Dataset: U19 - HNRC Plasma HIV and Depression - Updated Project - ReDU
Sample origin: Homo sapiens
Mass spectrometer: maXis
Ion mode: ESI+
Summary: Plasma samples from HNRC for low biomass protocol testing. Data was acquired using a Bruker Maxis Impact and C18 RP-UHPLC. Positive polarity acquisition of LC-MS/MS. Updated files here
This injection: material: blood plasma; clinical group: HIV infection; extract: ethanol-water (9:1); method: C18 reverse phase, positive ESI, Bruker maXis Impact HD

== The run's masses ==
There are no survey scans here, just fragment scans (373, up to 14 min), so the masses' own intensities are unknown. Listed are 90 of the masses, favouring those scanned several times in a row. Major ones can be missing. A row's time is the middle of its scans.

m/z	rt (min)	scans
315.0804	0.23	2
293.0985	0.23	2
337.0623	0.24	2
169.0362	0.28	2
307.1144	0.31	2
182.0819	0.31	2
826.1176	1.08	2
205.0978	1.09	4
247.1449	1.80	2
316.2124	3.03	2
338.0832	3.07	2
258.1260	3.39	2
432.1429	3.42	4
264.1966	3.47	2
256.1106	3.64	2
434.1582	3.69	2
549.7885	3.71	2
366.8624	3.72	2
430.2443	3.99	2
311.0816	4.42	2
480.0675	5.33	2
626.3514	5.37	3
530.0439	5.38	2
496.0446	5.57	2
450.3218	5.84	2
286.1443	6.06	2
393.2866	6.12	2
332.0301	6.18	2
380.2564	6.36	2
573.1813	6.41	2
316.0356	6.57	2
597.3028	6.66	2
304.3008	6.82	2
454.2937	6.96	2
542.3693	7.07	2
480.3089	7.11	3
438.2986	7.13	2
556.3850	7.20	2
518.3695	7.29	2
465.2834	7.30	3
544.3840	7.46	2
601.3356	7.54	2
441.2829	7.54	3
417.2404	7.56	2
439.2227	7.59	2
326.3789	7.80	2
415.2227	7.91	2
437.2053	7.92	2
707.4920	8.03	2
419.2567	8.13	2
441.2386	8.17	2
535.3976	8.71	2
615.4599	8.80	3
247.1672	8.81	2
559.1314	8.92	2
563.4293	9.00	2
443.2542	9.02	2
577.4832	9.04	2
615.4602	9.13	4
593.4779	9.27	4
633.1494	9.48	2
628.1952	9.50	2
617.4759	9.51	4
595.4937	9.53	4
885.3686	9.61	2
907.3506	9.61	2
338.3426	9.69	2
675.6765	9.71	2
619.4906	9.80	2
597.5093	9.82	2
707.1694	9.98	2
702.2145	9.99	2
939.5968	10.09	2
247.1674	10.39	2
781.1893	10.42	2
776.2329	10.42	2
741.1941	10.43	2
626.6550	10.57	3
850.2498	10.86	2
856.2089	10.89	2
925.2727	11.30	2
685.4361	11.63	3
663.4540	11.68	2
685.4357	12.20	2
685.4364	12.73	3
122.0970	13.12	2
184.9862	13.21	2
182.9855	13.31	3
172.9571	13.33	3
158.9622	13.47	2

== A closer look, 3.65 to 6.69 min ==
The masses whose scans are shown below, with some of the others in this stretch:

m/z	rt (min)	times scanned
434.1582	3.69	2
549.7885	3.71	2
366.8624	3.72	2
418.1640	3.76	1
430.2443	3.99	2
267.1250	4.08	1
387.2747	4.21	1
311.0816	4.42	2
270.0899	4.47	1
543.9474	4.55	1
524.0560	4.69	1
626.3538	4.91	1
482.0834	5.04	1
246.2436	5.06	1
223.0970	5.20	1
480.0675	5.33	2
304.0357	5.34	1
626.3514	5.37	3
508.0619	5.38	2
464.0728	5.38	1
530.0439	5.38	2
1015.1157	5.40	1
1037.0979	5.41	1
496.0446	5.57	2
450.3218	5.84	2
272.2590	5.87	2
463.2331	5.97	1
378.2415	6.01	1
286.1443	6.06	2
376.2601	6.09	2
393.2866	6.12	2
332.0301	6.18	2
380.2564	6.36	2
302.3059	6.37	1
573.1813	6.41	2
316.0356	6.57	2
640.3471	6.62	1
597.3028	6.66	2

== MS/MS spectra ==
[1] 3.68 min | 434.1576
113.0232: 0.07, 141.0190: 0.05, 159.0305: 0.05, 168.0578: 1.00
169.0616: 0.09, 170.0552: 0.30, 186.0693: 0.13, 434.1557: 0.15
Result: Tentative composition C19H29ClNO8+.
Assigned peaks:
113.0232 C5H5O3+
141.0190 C6H5O4+
159.0305 C6H7O5+
168.0578 C9H11ClN+
186.0693 C9H13ClNO+
434.1557 C19H29ClNO8+ precursor

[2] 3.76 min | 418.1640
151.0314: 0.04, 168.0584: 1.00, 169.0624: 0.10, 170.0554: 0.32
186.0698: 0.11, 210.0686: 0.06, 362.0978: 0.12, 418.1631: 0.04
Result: Likely CC(NC(C)(C)C)C(OC1OC(C(=O)O)C(O)C(O)C1O)c1cccc(Cl)c1 or a close isomer (C19H28ClNO7, [M+H]+). Likely class: Organooxygen compounds.
Assigned peaks:
151.0314 C9H8Cl+
168.0584 C9H11ClN+
186.0698 C9H13ClNO+
210.0686 C11H13ClNO+
418.1631 C19H29ClNO7+ precursor

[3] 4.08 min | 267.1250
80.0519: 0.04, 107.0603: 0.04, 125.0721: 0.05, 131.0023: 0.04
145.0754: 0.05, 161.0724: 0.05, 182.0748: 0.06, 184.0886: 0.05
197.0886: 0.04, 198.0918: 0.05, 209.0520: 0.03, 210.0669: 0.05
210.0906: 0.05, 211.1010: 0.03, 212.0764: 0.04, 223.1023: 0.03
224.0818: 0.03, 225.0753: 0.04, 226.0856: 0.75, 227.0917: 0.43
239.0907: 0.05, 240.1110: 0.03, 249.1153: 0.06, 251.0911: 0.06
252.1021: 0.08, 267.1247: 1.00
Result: Tentatively Nevirapine, Cc1ccnc2c1N=C(O)c1cccnc1N2C1CC1 (C15H14N4O, [M+H]+).
Possible structures for C15H14N4O [M+H]+ (probability):
Nevirapine, Cc1ccnc2c1N=C(O)c1cccnc1N2C1CC1 66%
Cc1ccnc2c1N(C1CC1)c1cccnc1C(=O)N2 7%
not listed 27%
Assigned peaks:
107.0603 C6H7N2+
125.0721 C6H9N2O+
161.0724 C9H9N2O+
184.0886 C11H10N3+
198.0918 C13H12NO+
210.0669 C12H8N3O+
224.0818 C13H10N3O+
226.0856 C12H10N4O+•
249.1153 C15H13N4+
252.1021 C14H12N4O+•
267.1247 C15H15N4O+ precursor

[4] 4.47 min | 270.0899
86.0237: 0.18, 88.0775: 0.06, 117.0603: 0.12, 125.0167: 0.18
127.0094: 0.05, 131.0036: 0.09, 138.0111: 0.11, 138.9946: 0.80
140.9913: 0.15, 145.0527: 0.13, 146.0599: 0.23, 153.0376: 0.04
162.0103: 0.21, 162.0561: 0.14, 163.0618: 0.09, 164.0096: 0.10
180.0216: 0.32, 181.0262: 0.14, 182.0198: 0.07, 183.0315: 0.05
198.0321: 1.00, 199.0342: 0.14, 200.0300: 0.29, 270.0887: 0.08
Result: Fragments with one fitting formula: 86.0237 C3H4NO2+. Ranked ion formulas (unconfirmed): C12H17NO4P+, score 0.49. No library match.

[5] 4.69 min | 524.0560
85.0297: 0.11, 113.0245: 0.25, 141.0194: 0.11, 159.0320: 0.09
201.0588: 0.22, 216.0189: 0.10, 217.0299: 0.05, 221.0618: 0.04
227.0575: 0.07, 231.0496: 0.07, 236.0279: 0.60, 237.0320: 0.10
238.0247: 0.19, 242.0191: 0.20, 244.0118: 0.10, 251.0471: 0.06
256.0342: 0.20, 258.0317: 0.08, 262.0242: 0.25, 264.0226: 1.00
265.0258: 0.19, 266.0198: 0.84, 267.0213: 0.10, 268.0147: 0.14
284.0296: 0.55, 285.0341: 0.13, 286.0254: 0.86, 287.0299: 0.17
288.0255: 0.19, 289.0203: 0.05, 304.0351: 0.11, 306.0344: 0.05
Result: Fragments with one fitting formula: 113.0245 C5H5O3+, 85.0297 C4H5O2+. Formula: undetermined. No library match.

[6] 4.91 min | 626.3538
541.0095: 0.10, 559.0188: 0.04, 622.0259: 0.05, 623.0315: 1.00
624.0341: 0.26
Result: Tentative composition C32H52NO11+. This scan alone may not settle the call. Some main peaks are unassigned, so the spectrum may be mixed.

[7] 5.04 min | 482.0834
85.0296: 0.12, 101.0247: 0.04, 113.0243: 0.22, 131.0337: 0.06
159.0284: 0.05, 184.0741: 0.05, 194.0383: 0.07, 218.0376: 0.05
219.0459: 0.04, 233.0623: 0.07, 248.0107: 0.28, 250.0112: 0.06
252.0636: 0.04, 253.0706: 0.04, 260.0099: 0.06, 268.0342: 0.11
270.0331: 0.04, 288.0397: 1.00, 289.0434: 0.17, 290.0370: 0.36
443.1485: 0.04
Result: Tentative composition C19H20ClF3NO8+.
Assigned peaks:
85.0296 C4H5O2+
101.0247 C4H5O3+
131.0337 C5H7O4+
270.0331 C12H10ClFNO3+

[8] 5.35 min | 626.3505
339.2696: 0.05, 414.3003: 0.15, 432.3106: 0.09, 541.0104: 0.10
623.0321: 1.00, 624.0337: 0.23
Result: Composition C32H52NO11+; not identified further. This scan alone may not settle the call. Some main peaks are unassigned, so the spectrum may be mixed.

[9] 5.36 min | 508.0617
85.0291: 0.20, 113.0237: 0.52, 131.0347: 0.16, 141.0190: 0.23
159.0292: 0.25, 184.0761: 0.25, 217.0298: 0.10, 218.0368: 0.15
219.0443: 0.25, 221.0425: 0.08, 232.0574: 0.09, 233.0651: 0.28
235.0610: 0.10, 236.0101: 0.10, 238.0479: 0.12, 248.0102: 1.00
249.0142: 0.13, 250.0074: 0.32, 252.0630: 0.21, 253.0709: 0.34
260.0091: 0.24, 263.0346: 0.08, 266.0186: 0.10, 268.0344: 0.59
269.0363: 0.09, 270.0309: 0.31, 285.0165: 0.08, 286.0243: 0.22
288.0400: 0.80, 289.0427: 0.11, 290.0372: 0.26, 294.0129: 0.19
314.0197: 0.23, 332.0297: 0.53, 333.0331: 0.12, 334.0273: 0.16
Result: C20H18ClF3NO9+; most likely C20H17ClF3NO9 as [M+H]+. No structure assigned. Likely class: Organooxygen compounds.
Possible structures for C20H17ClF3NO9 [M+H]+ (probability):
O=C1Nc2c(OC3OC(C(=O)O)C(O)C(O)C3O)cc(Cl)cc2C(C#CC2CC2)(C(F)(F)F)O1 47%
O=C1Nc2cc(OC3OC(C(=O)O)C(O)C(O)C3O)c(Cl)cc2C(C#CC2CC2)(C(F)(F)F)O1 (in silico) 3%
not listed 50%
Assigned peaks:
85.0291 C4H5O2+
113.0237 C5H5O3+
131.0347 C5H7O4+
141.0190 C6H5O4+
159.0292 C6H7O5+
184.0761 C12H10NO+
218.0368 C12H9ClNO+
233.0651 C7H12F3O5+
270.0309 C13H8ClF3N+
286.0243 C13H8ClF3NO+
290.0372 C18H9ClNO+

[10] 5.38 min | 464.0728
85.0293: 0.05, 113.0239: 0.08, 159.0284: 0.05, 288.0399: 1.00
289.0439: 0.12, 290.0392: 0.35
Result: Precursor loses C6H8O6 to 288.0399. Fragments with one fitting formula: 113.0239 C5H5O3+. Formula: undetermined. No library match.

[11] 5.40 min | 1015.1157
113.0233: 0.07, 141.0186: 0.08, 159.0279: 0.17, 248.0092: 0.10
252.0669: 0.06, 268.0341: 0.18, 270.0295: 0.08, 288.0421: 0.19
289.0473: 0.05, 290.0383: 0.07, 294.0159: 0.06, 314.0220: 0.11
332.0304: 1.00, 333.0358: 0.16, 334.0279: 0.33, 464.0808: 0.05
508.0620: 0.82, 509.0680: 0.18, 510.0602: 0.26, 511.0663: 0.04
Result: Comes out with scan 9, and together they fit one molecule, C20H17ClF3NO9, as [M+H]+ there and [2M+H]+ here. So this ion is probably C40H35Cl2F6N2O18+.
Assigned peaks:
113.0233 C5H5O3+
141.0186 C6H5O4+
159.0279 C4H6F3O3+

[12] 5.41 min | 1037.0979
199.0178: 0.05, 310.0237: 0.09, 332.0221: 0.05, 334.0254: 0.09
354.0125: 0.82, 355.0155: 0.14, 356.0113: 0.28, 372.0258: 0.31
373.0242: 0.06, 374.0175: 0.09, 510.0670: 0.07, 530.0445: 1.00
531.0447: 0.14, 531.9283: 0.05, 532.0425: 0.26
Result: Appears at about the same time as scan 9, and together they fit one molecule, C20H17ClF3NO9, as [M+H]+ there and [2M+Na]+ here. That would make the ion C40H34Cl2F6N2NaO18+.

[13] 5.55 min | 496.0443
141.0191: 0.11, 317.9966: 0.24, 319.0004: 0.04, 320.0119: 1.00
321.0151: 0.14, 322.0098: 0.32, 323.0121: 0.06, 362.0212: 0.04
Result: Precursor loses C6H8O6 to 320.0119. Ranked ion formulas (unconfirmed): C23H15NO10P+, score 0.24. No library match.

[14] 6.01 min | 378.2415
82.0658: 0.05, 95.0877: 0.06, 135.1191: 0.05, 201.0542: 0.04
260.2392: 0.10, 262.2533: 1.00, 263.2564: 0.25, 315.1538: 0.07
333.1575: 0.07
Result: Composition C18H37NO5P+; not identified further. Some main peaks are unassigned, so the spectrum may be mixed.

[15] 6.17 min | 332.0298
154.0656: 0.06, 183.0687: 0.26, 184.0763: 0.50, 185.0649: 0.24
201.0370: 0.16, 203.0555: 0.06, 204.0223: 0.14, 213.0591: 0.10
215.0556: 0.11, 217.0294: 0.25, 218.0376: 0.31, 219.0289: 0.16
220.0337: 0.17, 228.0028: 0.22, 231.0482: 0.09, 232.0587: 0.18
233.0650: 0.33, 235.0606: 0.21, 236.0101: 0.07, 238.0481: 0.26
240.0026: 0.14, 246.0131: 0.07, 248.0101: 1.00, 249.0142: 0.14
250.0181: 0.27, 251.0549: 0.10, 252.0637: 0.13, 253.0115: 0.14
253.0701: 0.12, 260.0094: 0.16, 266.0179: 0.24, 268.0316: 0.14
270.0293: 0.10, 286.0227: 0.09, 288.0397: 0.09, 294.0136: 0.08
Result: Precursor loses HPO3 to 252.0637. Formula: undetermined. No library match. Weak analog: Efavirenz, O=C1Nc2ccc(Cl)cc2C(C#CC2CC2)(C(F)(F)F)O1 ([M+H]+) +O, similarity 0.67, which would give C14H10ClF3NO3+.

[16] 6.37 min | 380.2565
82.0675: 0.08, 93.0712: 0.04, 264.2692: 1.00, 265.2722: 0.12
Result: Composition C18H39NO5P+; not identified further. This scan alone may not settle the call. Some main peaks are unassigned, so the spectrum may be mixed.

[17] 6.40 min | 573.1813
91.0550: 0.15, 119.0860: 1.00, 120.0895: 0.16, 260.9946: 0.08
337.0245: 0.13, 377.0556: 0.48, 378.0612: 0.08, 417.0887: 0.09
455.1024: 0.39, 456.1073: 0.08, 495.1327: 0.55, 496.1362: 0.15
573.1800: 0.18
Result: Fragments with one fitting formula: 119.0860 C9H11+, 91.0550 C7H7+. Possible markers: 91.0550 (benzyl or tropylium). Formula: undetermined. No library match.

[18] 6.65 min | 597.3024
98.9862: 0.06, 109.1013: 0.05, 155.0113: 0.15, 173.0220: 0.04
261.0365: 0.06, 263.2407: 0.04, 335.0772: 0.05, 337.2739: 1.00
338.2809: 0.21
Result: A weak lead: LPI 18:2, C27H49O12P, [M+H]+.
Assigned peaks:
109.1013 C8H13+
155.0113 C3H8O5P+
173.0220 C3H10O6P+
335.0772 C9H20O11P+
337.2739 C21H37O3+

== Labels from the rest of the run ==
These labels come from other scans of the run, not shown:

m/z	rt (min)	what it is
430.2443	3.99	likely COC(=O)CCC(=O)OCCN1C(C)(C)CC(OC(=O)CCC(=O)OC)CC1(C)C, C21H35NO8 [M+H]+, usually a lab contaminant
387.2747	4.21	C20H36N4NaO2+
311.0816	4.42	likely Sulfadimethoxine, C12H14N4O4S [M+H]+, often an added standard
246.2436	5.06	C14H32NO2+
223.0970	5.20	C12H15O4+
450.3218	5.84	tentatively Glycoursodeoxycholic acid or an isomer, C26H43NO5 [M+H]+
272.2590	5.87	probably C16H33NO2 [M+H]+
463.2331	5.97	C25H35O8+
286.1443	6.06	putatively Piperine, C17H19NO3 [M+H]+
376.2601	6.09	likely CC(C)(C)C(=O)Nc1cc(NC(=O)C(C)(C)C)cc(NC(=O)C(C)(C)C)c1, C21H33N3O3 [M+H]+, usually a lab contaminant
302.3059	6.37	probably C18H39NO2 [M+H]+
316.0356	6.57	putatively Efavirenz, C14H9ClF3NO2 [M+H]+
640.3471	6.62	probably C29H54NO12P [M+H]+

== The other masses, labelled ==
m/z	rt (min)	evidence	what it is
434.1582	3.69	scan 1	tentatively C19H29ClNO8+
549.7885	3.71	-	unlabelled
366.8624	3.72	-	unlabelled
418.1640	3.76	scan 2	likely CC(NC(C)(C)C)C(OC1OC(C(=O)O)C(O)C(O)C1O)c1cccc(Cl)c1 or an isomer, C19H28ClNO7 [M+H]+
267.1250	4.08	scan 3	tentatively Nevirapine, C15H14N4O [M+H]+
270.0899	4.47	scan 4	unlabelled
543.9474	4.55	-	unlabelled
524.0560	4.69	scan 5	unlabelled
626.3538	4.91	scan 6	tentatively C32H52NO11+ (the spectrum may be mixed)
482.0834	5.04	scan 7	tentatively C19H20ClF3NO8+
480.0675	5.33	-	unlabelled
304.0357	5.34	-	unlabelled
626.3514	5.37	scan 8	probably C32H52NO11+ (the spectrum may be mixed)
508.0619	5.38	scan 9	probably C20H17ClF3NO9 [M+H]+
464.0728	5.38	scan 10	unlabelled
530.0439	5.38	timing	probably [M+Na]+ of the molecule that gives 508.0619 (C20H17ClF3NO9)
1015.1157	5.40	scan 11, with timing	probably [2M+H]+ of the molecule that gives 508.0619 (C20H17ClF3NO9)
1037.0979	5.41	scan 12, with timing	probably [2M+Na]+ of the molecule that gives 508.0619 (C20H17ClF3NO9)
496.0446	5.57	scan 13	unlabelled
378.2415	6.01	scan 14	probably C18H37NO5P+ (the spectrum may be mixed)
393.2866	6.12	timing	probably [M+NH4]+ of the molecule that gives 376.2601 (C21H33N3O3), usually a lab contaminant
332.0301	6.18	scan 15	unlabelled
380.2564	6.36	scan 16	probably C18H39NO5P+ (the spectrum may be mixed)
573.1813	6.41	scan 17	unlabelled
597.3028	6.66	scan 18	tentatively LPI 18:2, C27H49O12P [M+H]+

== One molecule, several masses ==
- At 5.38 min, 4 masses probably come from one molecule, C20H17ClF3NO9: 508.0619 [M+H]+, 530.0439 [M+Na]+, 1015.1157 [2M+H]+ and 1037.0979 [2M+Na]+.
- At 6.09 min, 2 masses probably come from one molecule, likely CC(C)(C)C(=O)Nc1cc(NC(=O)C(C)(C)C)cc(NC(=O)C(C)(C)C)c1 (C21H33N3O3), usually a lab contaminant: 376.2601 [M+H]+ and 393.2866 [M+NH4]+.